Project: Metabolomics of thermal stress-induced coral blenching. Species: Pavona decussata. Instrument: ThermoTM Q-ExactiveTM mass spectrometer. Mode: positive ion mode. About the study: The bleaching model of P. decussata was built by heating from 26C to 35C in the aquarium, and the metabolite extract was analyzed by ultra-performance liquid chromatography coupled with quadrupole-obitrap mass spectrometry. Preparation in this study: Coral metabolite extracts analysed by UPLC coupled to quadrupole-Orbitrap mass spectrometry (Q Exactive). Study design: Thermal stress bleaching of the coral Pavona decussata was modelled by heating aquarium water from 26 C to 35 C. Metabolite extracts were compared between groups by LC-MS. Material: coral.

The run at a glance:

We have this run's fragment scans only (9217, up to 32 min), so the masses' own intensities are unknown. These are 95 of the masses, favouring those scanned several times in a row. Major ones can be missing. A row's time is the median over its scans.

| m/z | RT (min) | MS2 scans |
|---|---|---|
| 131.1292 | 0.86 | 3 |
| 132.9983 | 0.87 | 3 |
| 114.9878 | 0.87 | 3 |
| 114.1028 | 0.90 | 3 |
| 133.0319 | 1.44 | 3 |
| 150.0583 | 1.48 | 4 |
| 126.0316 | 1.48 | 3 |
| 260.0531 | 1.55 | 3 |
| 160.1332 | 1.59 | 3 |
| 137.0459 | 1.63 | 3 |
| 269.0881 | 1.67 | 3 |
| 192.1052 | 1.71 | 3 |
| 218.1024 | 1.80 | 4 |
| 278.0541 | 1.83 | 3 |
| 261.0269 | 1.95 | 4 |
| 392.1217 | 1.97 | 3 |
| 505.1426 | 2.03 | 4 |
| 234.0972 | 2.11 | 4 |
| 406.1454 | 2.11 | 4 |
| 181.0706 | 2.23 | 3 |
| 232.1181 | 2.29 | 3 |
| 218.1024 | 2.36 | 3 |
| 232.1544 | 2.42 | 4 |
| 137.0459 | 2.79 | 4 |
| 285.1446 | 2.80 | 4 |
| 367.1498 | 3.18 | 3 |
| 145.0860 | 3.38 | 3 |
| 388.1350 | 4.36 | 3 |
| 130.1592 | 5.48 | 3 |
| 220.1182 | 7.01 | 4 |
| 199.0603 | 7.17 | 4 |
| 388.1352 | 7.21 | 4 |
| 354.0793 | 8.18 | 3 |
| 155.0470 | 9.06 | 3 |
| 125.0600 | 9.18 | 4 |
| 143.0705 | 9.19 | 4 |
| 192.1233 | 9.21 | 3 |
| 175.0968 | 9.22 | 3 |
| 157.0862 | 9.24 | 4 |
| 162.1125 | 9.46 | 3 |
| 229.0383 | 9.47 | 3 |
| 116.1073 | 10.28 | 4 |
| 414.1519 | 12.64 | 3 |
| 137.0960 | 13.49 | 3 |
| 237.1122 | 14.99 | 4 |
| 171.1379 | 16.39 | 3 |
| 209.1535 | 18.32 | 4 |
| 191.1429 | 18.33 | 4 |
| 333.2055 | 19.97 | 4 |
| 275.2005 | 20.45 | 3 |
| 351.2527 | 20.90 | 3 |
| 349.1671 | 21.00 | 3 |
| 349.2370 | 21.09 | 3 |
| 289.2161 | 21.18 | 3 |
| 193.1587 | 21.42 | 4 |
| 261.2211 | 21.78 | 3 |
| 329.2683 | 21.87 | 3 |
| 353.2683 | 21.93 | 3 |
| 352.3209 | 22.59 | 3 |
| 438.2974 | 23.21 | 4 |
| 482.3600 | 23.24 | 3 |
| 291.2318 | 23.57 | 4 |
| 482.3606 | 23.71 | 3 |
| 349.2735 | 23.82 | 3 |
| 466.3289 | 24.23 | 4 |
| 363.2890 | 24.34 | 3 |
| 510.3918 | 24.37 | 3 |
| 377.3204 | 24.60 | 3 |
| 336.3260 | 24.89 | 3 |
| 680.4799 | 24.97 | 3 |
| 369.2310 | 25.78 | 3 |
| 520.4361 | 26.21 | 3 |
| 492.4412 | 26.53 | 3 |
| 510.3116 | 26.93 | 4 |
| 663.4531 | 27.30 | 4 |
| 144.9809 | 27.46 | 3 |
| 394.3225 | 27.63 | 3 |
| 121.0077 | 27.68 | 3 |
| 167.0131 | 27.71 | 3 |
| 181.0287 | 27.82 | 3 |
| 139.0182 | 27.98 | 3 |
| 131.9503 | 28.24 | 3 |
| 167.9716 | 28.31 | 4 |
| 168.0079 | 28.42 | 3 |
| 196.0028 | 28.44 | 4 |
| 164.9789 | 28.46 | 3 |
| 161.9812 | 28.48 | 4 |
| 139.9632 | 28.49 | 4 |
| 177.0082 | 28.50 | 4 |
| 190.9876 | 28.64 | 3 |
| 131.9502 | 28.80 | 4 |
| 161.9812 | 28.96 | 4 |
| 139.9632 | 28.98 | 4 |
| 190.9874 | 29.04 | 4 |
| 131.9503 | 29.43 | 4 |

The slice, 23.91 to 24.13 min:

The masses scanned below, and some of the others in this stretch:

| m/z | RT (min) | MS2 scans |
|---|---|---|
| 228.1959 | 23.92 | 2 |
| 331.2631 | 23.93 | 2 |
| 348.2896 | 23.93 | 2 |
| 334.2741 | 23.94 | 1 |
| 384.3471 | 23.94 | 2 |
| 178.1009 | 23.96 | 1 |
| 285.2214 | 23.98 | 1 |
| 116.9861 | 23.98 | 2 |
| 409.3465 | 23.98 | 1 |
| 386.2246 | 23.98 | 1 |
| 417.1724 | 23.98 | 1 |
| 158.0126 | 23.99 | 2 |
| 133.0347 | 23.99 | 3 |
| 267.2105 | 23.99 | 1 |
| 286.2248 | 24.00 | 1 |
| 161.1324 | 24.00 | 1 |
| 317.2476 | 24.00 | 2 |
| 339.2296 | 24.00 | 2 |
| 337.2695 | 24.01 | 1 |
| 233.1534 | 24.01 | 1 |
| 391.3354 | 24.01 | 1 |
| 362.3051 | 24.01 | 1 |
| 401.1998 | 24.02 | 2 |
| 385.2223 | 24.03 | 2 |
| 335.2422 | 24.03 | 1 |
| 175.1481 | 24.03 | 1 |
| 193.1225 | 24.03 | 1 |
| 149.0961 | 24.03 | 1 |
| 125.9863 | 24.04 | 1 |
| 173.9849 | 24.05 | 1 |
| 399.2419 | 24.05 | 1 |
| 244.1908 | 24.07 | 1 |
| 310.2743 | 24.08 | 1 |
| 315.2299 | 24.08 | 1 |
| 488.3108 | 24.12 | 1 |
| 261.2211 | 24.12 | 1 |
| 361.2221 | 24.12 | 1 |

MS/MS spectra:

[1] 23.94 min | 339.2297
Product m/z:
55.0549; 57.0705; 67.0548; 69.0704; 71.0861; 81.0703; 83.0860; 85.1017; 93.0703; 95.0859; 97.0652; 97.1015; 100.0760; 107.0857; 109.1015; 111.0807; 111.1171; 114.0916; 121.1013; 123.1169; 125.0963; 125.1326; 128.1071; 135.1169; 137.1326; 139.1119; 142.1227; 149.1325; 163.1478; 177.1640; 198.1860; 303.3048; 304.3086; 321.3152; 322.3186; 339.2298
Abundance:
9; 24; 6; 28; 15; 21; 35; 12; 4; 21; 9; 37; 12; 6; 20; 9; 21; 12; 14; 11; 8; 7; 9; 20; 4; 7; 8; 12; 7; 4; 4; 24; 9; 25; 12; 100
The ion is C21H32NaO2+. Another ion of the same compound would help confirm this. (p = 0.98).
Peak assignments: 55.0549: C4H7+ | 57.0705: C4H9+ | 67.0548: C5H7+ | 69.0704: C5H9+ | 71.0861: C5H11+ | 81.0703: C6H9+ | 83.0860: C6H11+ | 85.1017: C6H13+ | 93.0703: C7H9+ | 95.0859: C7H11+ | 97.0652: C6H9O+ | 97.1015: C7H13+ | 107.0857: C8H11+ | 109.1015: C8H13+ | 111.0807: C7H11O+ | 111.1171: C8H15+ | 121.1013: C9H13+ | 123.1169: C9H15+ | 125.0963: C8H13O+ | 125.1326: C9H17+ | 135.1169: C10H15+ | 137.1326: C10H17+ | 139.1119: C9H15O+ | 149.1325: C11H17+ loss of C10H15NaO2 | 163.1478: C12H19+ loss of C9H13NaO2 | 177.1640: C13H21+ loss of C8H11NaO2 | 339.2298: C21H32NaO2+ precursor

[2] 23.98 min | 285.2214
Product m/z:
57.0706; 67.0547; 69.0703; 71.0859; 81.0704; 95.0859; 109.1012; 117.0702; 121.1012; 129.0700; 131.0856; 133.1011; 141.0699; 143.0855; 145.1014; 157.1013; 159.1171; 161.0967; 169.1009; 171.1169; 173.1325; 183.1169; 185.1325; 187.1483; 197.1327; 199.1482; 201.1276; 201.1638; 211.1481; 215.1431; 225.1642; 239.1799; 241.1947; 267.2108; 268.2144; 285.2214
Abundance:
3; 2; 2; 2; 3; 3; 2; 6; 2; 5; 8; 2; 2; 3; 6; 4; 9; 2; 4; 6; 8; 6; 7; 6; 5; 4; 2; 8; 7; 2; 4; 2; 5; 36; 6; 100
The ion is C20H29O+. (p = 1.00). Class: Fatty Acyls.
Peak assignments: 57.0706: C4H9+ | 67.0547: C5H7+ | 69.0703: C5H9+ | 71.0859: C5H11+ | 81.0704: C6H9+ | 95.0859: C7H11+ loss of C13H18O | 109.1012: C8H13+ loss of C12H16O | 117.0702: C9H9+ loss of C11H20O | 121.1012: C9H13+ loss of C11H16O | 129.0700: C10H9+ loss of C10H20O | 131.0856: C10H11+ loss of C10H18O | 133.1011: C10H13+ loss of C10H16O | 141.0699: C11H9+ loss of C9H20O | 143.0855: C11H11+ loss of C9H18O | 145.1014: C11H13+ loss of C9H16O | 157.1013: C12H13+ loss of C8H16O | 159.1171: C12H15+ loss of C8H14O | 161.0967: C11H13O+ loss of C9H16 | 169.1009: C13H13+ loss of C7H16O | 171.1169: C13H15+ loss of C7H14O | 173.1325: C13H17+ loss of C7H12O | 183.1169: C14H15+ loss of C6H14O | 185.1325: C14H17+ loss of C6H12O | 187.1483: C14H19+ loss of C6H10O | 197.1327: C15H17+ loss of C5H12O | 199.1482: C15H19+ loss of C5H10O | 201.1276: C14H17O+ loss of C6H12 | 201.1638: C15H21+ loss of C5H8O | 211.1481: C16H19+ loss of C4H10O | 215.1431: C15H19O+ loss of C5H10 | 225.1642: C17H21+ loss of C3H8O | 239.1799: C18H23+ loss of C2H6O | 241.1947: C18H25+ loss of C2H4O | 267.2108: C20H27+ loss of H2O | 285.2214: C20H29O+ precursor

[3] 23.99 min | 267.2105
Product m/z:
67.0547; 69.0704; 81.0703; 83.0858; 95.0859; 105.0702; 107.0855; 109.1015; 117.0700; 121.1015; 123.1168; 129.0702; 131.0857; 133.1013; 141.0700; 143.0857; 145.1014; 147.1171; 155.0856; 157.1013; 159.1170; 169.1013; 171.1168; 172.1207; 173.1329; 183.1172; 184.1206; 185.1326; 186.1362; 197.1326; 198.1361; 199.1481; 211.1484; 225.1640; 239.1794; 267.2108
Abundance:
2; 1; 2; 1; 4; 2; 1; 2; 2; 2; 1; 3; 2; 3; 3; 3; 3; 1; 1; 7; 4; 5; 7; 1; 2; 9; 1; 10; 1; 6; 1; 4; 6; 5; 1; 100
The ion is C20H27+. (p = 1.00).
Peak assignments: 67.0547: C5H7+ | 69.0704: C5H9+ loss of C15H18 | 81.0703: C6H9+ loss of C14H18 | 83.0858: C6H11+ loss of C14H16 | 95.0859: C7H11+ loss of C13H16 | 105.0702: C8H9+ loss of C12H18 | 107.0855: C8H11+ loss of C12H16 | 109.1015: C8H13+ loss of C12H14 | 117.0700: C9H9+ loss of C11H18 | 121.1015: C9H13+ loss of C11H14 | 123.1168: C9H15+ loss of C11H12 | 129.0702: C10H9+ loss of C10H18 | 131.0857: C10H11+ loss of C10H16 | 133.1013: C10H13+ loss of C10H14 | 141.0700: C11H9+ loss of C9H18 | 143.0857: C11H11+ loss of C9H16 | 145.1014: C11H13+ loss of C9H14 | 147.1171: C11H15+ loss of C9H12 | 155.0856: C12H11+ loss of C8H16 | 157.1013: C12H13+ loss of C8H14 | 159.1170: C12H15+ loss of C8H12 | 169.1013: C13H13+ loss of C7H14 | 171.1168: C13H15+ loss of C7H12 | 173.1329: C13H17+ loss of C7H10 | 183.1172: C14H15+ loss of C6H12 | 185.1326: C14H17+ loss of C6H10 | 197.1326: C15H17+ loss of C5H10 | 199.1481: C15H19+ loss of C5H8 | 211.1484: C16H19+ loss of C4H8 | 225.1640: C17H21+ loss of C3H6 | 239.1794: C18H23+ loss of C2H4 | 267.2108: C20H27+ precursor

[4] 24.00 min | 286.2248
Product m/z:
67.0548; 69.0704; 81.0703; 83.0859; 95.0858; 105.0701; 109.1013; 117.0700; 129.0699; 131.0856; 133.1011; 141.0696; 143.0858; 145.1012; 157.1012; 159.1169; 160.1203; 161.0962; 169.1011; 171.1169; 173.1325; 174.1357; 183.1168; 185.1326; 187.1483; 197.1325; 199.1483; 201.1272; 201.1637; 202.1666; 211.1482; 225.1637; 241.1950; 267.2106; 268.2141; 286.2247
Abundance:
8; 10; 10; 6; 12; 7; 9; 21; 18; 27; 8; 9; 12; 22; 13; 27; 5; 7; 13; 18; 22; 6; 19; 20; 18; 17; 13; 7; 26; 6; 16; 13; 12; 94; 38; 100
Tentatively the lipid FA 20:5 (C20H30O2, [M+H-H2O]+). What was isolated is the M+1 isotope of that ion. (p = 0.61)

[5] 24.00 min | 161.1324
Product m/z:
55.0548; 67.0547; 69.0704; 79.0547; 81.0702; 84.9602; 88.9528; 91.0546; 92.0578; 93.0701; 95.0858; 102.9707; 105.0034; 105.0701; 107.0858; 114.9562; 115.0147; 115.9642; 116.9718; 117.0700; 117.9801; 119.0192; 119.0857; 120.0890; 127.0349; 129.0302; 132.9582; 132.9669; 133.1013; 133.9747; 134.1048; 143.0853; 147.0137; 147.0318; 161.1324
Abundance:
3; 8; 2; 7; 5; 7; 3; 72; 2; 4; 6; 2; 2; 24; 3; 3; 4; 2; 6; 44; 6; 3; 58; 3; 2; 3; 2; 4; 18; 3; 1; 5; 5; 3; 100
The ion is C12H17+. (p = 1.00).
Peak assignments: 55.0548: C4H7+ loss of C8H10 | 67.0547: C5H7+ loss of C7H10 | 79.0547: C6H7+ loss of C6H10 | 81.0702: C6H9+ loss of C6H8 | 91.0546: C7H7+ loss of C5H10 | 93.0701: C7H9+ loss of C5H8 | 95.0858: C7H11+ loss of C5H6 | 105.0701: C8H9+ loss of C4H8 | 107.0858: C8H11+ loss of C4H6 | 117.0700: C9H9+ loss of C3H8 | 119.0857: C9H11+ loss of C3H6 | 133.1013: C10H13+ loss of C2H4 | 161.1324: C12H17+ precursor

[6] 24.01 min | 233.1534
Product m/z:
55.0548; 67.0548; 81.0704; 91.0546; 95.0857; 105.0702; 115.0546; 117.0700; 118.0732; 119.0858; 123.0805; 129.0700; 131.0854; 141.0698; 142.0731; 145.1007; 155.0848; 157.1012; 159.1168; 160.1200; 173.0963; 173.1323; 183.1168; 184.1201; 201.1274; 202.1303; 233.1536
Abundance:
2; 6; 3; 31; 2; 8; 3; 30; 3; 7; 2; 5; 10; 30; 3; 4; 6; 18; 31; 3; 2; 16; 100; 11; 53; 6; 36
The ion is C15H21O2+. (p = 1.00).
Peak assignments: 67.0548: C5H7+ loss of C10H14O2 | 91.0546: C7H7+ loss of C8H14O2 | 105.0702: C8H9+ loss of C7H12O2 | 117.0700: C9H9+ loss of C6H12O2 | 119.0858: C9H11+ loss of C6H10O2 | 129.0700: C10H9+ loss of C5H12O2 | 131.0854: C10H11+ loss of C5H10O2 | 157.1012: C12H13+ loss of C3H8O2 | 159.1168: C12H15+ loss of C3H6O2 | 173.1323: C13H17+ loss of C2H4O2 | 183.1168: C14H15+ | 201.1274: C14H17O+ loss of CH4O | 233.1536: C15H21O2+ precursor

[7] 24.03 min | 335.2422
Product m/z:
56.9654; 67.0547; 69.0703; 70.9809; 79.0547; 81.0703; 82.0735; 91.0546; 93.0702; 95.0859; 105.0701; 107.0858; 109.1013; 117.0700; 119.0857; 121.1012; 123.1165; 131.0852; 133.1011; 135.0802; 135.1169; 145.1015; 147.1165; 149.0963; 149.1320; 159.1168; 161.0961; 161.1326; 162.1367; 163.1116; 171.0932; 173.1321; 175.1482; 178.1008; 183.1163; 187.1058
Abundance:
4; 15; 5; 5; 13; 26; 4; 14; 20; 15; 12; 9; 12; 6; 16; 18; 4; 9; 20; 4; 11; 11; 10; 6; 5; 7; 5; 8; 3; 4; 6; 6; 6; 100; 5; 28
By mass alone: 161.1326 C12H17+, 159.1168 C12H15+, 149.0963 C10H13O+, 145.1015 C11H13+, 135.1169 C10H15+, 133.1011 C10H13+, 131.0852 C10H11+, 121.1012 C9H13+, 119.0857 C9H11+, 117.0700 C9H9+, 109.1013 C8H13+, 107.0858 C8H11+, 105.0701 C8H9+, 95.0859 C7H11+, 93.0702 C7H9+, 91.0546 C7H7+, 81.0703 C6H9+, 79.0547 C6H7+, 67.0547 C5H7+.

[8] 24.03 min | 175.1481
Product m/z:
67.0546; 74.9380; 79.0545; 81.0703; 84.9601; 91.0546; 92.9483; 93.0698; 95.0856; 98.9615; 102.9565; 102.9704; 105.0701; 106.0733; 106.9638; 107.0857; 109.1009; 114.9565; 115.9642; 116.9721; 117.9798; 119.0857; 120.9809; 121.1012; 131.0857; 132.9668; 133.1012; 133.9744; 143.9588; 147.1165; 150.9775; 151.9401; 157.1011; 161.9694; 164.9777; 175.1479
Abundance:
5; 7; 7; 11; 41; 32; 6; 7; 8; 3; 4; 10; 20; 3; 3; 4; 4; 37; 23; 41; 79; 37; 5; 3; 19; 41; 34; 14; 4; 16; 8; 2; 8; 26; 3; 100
Tentative composition C13H19+. Possibly formed in the source.

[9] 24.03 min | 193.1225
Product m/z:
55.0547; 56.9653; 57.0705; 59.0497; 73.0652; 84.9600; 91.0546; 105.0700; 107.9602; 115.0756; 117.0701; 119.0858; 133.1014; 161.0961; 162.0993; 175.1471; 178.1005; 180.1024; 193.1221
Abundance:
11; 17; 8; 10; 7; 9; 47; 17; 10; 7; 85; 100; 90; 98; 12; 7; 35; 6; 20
The ion is C12H17O2+. (p = 1.00).
Peak assignments: 55.0547: C4H7+ loss of C8H10O2 | 57.0705: C4H9+ loss of C8H8O2 | 59.0497: C3H7O+ loss of C9H10O | 73.0652: C4H9O+ loss of C8H8O | 91.0546: C7H7+ loss of C5H10O2 | 105.0700: C8H9+ loss of C4H8O2 | 115.0756: C6H11O2+ loss of C6H6 | 117.0701: C9H9+ loss of C3H8O2 | 119.0858: C9H11+ loss of C3H6O2 | 133.1014: C10H13+ loss of C2H4O2 | 161.0961: C11H13O+ loss of CH4O | 193.1221: C12H17O2+ precursor

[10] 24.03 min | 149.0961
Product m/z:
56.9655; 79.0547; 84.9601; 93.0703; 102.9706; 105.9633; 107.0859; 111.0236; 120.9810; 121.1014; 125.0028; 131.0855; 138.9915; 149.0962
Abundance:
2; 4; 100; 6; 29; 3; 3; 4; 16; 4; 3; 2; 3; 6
The ion is C10H13O+. Possibly formed in the source. Some main peaks are unassigned, so the spectrum may be mixed.

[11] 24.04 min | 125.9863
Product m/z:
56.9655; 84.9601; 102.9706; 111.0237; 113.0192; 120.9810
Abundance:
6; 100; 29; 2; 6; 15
Probably not a sample metabolite as such: calcium adduct ion, CaC3H4NO2+. (p = 0.65)

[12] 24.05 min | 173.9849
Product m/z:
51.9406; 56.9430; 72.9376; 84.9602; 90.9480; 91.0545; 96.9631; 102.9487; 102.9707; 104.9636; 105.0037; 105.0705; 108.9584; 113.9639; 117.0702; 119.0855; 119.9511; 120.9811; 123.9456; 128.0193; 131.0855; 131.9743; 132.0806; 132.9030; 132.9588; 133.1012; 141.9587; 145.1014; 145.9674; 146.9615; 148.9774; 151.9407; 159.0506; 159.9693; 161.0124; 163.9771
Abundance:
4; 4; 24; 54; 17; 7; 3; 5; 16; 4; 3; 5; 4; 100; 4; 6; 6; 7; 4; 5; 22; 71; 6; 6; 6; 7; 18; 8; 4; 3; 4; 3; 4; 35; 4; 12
Reads as inorganic or metal-containing ion. (p = 0.80)

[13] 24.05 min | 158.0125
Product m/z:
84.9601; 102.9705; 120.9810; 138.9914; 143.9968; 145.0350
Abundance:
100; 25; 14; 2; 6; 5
Probably not a sample metabolite as such: calcium adduct ion, CaC4H8NO3+. (p = 0.67)

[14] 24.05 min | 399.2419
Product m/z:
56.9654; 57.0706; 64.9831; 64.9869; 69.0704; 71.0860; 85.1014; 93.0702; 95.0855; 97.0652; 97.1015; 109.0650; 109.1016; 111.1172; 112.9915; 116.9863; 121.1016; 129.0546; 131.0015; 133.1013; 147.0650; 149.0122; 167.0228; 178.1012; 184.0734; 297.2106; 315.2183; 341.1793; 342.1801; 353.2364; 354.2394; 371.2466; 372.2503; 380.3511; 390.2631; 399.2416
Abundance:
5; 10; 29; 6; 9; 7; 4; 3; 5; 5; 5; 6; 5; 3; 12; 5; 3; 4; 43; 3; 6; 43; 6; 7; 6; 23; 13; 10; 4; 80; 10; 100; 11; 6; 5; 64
Losses from the precursor: CH2O2 to 353.2364. By mass alone: 109.0650 C7H9O+, 97.0652 C6H9O+, 71.0860 C5H11+, 69.0704 C5H9+, 57.0706 C4H9+.

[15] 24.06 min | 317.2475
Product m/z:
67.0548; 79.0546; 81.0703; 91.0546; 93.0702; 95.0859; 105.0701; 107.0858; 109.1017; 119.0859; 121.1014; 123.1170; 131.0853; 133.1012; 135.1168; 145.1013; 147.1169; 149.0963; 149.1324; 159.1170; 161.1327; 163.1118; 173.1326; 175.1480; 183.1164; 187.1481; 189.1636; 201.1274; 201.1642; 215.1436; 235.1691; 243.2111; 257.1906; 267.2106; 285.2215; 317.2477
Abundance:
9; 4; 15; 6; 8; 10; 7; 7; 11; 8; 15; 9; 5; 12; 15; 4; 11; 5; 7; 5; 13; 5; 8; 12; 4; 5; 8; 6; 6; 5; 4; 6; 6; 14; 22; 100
The ion is C21H33O2+. (p = 1.00).
Peak assignments: 67.0548: C5H7+ | 79.0546: C6H7+ | 81.0703: C6H9+ | 91.0546: C7H7+ | 93.0702: C7H9+ | 95.0859: C7H11+ | 105.0701: C8H9+ | 107.0858: C8H11+ | 109.1017: C8H13+ | 119.0859: C9H11+ loss of C12H22O2 | 121.1014: C9H13+ loss of C12H20O2 | 123.1170: C9H15+ loss of C12H18O2 | 131.0853: C10H11+ loss of C11H22O2 | 133.1012: C10H13+ loss of C11H20O2 | 135.1168: C10H15+ loss of C11H18O2 | 145.1013: C11H13+ loss of C10H20O2 | 147.1169: C11H15+ loss of C10H18O2 | 149.0963: C10H13O+ loss of C11H20O | 149.1324: C11H17+ loss of C10H16O2 | 159.1170: C12H15+ loss of C9H18O2 | 161.1327: C12H17+ loss of C9H16O2 | 163.1118: C11H15O+ loss of C10H18O | 173.1326: C13H17+ loss of C8H16O2 | 175.1480: C13H19+ loss of C8H14O2 | 187.1481: C14H19+ loss of C7H14O2 | 189.1636: C14H21+ loss of C7H12O2 | 201.1274: C14H17O+ loss of C7H16O | 201.1642: C15H21+ loss of C6H12O2 | 215.1436: C15H19O+ loss of C6H14O | 235.1691: C15H23O2+ loss of C6H10 | 243.2111: C18H27+ loss of C3H6O2 | 257.1906: C18H25O+ loss of C3H8O | 267.2106: C20H27+ | 285.2215: C20H29O+ loss of CH4O | 317.2477: C21H33O2+ precursor

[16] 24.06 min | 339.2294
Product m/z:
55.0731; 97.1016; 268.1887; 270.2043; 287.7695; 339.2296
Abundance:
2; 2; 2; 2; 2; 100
The ion is C21H32NaO2+. Another ion of the same compound would help confirm this.

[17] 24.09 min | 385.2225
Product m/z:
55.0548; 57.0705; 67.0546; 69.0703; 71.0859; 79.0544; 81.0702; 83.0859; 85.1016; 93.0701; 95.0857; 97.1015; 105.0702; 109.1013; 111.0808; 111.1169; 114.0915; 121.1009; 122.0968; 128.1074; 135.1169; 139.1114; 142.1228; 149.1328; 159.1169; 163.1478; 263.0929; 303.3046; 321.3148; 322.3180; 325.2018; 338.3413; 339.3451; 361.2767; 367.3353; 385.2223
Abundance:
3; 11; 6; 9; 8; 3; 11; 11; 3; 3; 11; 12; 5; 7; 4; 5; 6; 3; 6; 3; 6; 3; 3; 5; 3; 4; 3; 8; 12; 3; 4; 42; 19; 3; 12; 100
By mass alone: 163.1478 C12H19+, 159.1169 C12H15+, 149.1328 C11H17+, 142.1228 C8H16NO+, 135.1169 C10H15+, 128.1074 C7H14NO+, 122.0968 C8H12N+, 121.1009 C9H13+, 114.0915 C6H12NO+, 111.1169 C8H15+, 111.0808 C7H11O+, 109.1013 C8H13+, 105.0702 C8H9+, 97.1015 C7H13+, 95.0857 C7H11+, 93.0701 C7H9+, 85.1016 C6H13+, 83.0859 C6H11+, 81.0702 C6H9+, 79.0544 C6H7+, 71.0859 C5H11+, 69.0703 C5H9+, 67.0546 C5H7+, 57.0705 C4H9+, 55.0548 C4H7+.

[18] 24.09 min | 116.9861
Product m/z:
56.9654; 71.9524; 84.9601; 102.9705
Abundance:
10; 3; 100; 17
Reads as inorganic or metal-containing ion. (p = 0.80)

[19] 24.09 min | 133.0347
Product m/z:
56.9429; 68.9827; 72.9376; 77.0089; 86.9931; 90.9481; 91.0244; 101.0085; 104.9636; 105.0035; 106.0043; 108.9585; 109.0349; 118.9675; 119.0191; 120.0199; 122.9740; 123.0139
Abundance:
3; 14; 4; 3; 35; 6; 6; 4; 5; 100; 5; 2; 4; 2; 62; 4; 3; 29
Probably not a sample metabolite as such: magnesium adduct ion, MgC3H9O4+. (p = 0.97)

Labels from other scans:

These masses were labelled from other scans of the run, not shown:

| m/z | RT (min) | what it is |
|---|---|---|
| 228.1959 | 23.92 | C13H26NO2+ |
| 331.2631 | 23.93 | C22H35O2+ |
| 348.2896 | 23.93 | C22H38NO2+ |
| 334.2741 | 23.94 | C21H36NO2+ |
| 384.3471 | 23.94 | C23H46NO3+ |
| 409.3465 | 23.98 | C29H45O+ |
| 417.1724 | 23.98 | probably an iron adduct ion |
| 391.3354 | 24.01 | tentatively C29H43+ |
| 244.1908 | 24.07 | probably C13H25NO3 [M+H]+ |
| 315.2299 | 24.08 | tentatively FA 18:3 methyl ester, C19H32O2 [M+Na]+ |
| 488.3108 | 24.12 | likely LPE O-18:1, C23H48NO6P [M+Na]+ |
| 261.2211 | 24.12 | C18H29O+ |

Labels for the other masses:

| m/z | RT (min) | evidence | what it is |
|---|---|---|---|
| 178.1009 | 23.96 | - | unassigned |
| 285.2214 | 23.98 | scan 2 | C20H29O+ |
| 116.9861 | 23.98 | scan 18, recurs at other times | probably an inorganic or metal-containing ion (perhaps background, or a peak's tail) |
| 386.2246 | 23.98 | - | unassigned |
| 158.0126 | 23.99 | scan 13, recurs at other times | probably a calcium adduct ion (perhaps background, or a peak's tail) |
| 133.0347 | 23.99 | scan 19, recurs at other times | probably a magnesium adduct ion (perhaps background, or a peak's tail) |
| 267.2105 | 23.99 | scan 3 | C20H27+ |
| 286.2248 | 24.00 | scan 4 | perhaps an isotope peak of C20H29O+ |
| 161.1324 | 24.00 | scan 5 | C12H17+ |
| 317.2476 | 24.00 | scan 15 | C21H33O2+ |
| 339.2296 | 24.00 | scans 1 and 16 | probably C21H32NaO2+ |
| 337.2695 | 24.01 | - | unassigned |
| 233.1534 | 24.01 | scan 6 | C15H21O2+ |
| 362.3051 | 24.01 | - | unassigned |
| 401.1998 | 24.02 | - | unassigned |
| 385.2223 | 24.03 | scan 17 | unassigned |
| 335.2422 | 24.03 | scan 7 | unassigned |
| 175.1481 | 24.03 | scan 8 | tentatively C13H19+ |
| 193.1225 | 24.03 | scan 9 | C12H17O2+ |
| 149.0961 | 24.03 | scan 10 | probably C10H13O+ (the spectrum may be mixed) |
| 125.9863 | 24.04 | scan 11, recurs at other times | probably a calcium adduct ion (perhaps background, or a peak's tail) |
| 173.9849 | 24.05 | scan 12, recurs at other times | probably an inorganic or metal-containing ion (perhaps background, or a peak's tail) |
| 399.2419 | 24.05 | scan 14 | unassigned |
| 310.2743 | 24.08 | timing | probably [M+NH4]+ of the molecule that gives 315.2299 (tentatively FA 18:3 methyl ester) |
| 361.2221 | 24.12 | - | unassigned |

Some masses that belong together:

- At 24.08 min, 2 masses probably come from one molecule, tentatively FA 18:3 methyl ester (C19H32O2): 315.2299 [M+Na]+ and 310.2743 [M+NH4]+.